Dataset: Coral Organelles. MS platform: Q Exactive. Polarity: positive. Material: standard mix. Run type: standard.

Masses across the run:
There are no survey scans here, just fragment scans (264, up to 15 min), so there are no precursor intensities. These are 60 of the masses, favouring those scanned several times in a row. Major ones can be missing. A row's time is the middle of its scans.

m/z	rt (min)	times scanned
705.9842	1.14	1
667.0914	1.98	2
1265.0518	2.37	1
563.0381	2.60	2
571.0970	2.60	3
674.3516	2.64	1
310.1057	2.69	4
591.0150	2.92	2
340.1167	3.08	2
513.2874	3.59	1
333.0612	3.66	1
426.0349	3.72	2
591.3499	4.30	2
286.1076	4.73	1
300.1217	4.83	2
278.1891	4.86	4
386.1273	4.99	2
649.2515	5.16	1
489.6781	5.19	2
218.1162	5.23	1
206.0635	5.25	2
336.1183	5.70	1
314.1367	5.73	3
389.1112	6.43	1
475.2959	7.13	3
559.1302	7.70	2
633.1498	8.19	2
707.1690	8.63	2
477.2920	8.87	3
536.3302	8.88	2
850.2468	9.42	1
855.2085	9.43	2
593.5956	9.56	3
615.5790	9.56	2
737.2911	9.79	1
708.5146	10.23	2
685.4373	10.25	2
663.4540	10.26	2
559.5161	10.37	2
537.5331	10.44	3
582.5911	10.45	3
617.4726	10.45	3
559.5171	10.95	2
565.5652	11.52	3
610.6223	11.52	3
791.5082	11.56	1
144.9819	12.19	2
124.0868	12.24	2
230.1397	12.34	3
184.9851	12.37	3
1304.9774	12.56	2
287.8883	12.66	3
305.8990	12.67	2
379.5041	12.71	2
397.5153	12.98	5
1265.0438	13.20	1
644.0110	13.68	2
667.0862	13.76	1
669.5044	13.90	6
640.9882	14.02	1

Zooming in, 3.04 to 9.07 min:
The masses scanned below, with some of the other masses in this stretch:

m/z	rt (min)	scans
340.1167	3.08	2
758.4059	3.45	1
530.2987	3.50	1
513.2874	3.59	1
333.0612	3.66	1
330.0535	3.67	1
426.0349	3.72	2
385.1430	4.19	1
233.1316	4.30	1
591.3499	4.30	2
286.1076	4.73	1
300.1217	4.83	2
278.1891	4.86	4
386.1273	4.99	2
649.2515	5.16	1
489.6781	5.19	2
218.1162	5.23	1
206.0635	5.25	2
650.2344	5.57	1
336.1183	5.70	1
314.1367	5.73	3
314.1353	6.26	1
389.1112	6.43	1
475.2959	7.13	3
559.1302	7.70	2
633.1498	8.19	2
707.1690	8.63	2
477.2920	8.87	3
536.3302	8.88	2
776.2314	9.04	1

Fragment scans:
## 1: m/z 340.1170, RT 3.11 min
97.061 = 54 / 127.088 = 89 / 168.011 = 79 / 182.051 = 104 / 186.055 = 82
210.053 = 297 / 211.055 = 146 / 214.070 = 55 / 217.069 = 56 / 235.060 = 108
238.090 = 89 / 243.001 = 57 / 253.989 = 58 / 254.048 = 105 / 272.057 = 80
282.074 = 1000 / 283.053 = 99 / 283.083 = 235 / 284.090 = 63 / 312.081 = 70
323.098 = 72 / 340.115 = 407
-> Ion formula probably C19H18NO5+. A better scan would help confirm this.

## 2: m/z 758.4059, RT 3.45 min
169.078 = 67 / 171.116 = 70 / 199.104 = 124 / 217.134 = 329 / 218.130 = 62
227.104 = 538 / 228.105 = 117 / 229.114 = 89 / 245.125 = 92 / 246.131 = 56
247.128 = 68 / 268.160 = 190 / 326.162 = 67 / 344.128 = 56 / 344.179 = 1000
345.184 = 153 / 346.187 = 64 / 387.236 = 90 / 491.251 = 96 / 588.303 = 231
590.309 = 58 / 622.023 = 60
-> Ion C37H56N7O10+, likely [M+H]+ of C37H55N7O10; structure open.
Fragment ions:
  588.303: C29H42N5O8+
  491.251: C24H35N4O7+
  387.236: C16H31N6O5+
  344.128: C22H18NO3+
  326.162: C17H20N5O2+
  247.128: C10H19N2O5+
  246.131: C7H16N7O3+
  245.125: C9H17N4O4+
  229.114: C5H17N4O6+
  217.134: C13H17N2O+
  199.104: C4H15N4O5+
Ranked candidates for C37H55N7O10 [M+H]+:
  CC(NC(=O)C(N)C(C)C)C(=O)N1CCCC1C(=O)NC(Cc1ccccc1)C(=O)N1CCCC1C(=O)NC(CCC(=O)O)C(=O)NC(C(=O)O)C(C)C (in silico), p=22%
  not listed, p=78%

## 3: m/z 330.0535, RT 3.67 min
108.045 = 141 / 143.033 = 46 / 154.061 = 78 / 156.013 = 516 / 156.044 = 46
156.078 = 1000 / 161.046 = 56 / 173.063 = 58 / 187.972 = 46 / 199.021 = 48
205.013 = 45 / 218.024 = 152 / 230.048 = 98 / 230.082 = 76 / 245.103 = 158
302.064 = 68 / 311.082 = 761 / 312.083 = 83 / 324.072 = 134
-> Low-mass fragments fit 108.045 C6H6NO+. No formula scored well. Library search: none.

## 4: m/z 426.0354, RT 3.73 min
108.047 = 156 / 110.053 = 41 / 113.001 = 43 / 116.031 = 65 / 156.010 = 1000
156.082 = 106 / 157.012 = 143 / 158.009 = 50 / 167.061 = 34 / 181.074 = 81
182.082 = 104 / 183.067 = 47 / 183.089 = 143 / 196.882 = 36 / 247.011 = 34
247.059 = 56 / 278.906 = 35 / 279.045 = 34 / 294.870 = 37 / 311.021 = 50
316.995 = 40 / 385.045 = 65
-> Ion C15H16N5O4S3+, likely [M+H]+ of C15H15N5O4S3; structure open.
Fragment ions:
  183.089: C9H13NO3+•
  183.067: C10H7N4+
  182.082: C9H12NO3+
  156.010: C4H4N4OS+•
  108.047: C3H10NOS+
Ranked candidates for C15H15N5O4S3 [M+H]+:
  Cc1nnc(NS(=O)(=O)c2ccc(NS(=O)(=O)c3ccc(N)cc3)cc2)s1 (in silico), p=23%
  not listed, p=77%

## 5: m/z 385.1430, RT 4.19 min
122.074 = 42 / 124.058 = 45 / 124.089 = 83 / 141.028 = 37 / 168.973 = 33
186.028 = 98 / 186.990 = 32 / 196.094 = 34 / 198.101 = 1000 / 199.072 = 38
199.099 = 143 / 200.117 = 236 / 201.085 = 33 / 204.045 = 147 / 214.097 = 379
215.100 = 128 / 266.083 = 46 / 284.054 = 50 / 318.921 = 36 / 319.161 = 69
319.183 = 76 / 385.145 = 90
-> Ion formula probably C18H21N6O2S+. A better scan would help confirm this.

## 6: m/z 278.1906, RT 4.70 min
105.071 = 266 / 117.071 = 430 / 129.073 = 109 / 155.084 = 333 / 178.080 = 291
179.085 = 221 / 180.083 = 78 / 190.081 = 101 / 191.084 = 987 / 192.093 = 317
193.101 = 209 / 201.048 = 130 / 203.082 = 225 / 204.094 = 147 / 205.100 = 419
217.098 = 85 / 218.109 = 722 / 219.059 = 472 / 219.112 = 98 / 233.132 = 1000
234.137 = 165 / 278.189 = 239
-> Composition C20H24N+; not identified further. A better scan would help confirm this.

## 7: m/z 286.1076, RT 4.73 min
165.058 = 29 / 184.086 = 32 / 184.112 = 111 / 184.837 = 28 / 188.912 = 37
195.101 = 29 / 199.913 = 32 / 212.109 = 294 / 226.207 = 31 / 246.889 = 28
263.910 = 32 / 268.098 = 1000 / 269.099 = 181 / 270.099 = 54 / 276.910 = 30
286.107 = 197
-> Precursor loses H2O to 268.098. Tentative formulas, best first: C16H16NO4+ 0.88. The first would be C16H15NO4 as [M+H]+. Under C16H16NO4+: assigned ions: 268.098 C16H14NO3+, 184.112 C13H14N+. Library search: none.

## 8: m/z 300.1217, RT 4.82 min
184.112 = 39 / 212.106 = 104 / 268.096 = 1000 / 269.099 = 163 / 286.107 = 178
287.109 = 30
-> Ion C17H18NO4+, likely [M+H]+ of C17H17NO4; structure open.

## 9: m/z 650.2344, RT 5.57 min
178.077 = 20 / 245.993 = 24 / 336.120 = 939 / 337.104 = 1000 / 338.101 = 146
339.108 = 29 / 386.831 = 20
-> Tentative formulas, best first: C29H42NNaO12P+ 0.21. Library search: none.

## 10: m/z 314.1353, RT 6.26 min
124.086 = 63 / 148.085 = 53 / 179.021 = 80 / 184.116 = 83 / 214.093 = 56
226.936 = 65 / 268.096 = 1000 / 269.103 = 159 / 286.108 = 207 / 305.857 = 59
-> Tentative formulas, best first: C14H24N3OS2+ 0.13. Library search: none.

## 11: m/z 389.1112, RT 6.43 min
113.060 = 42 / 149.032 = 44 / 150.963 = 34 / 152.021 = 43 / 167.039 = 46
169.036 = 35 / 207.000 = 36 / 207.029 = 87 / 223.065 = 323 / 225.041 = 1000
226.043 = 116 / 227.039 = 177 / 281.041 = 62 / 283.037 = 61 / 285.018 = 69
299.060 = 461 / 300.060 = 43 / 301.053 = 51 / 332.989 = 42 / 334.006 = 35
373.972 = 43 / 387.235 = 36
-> Likely siloxane background ion.

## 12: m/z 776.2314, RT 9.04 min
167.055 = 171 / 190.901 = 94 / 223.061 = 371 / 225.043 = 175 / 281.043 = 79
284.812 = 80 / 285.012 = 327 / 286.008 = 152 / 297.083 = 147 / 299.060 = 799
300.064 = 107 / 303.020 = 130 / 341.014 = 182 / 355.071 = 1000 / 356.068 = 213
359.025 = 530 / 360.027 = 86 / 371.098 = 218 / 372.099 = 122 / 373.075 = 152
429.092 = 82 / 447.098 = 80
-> Likely siloxane background ion.

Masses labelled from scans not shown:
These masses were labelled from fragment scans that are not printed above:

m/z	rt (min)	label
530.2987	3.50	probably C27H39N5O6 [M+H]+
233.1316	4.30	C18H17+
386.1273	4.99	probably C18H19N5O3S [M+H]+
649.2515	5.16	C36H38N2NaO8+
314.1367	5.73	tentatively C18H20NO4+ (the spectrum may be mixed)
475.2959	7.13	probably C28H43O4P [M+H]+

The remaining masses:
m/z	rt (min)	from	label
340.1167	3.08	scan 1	tentatively C19H18NO5+
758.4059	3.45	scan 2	probably C37H55N7O10 [M+H]+
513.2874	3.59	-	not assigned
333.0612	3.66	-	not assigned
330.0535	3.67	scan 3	not assigned
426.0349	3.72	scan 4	probably C15H15N5O4S3 [M+H]+
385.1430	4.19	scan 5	tentatively C18H21N6O2S+
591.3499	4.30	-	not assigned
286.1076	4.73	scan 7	not assigned
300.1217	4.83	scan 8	probably C17H17NO4 [M+H]+
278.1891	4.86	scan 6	probably C20H24N+
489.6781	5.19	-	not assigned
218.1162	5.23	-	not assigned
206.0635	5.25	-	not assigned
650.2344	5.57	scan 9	not assigned
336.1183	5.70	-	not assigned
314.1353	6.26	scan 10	not assigned
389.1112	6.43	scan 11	probably a siloxane background ion
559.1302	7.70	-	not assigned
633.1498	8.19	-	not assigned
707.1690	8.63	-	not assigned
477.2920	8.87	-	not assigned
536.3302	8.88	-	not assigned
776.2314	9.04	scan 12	probably a siloxane background ion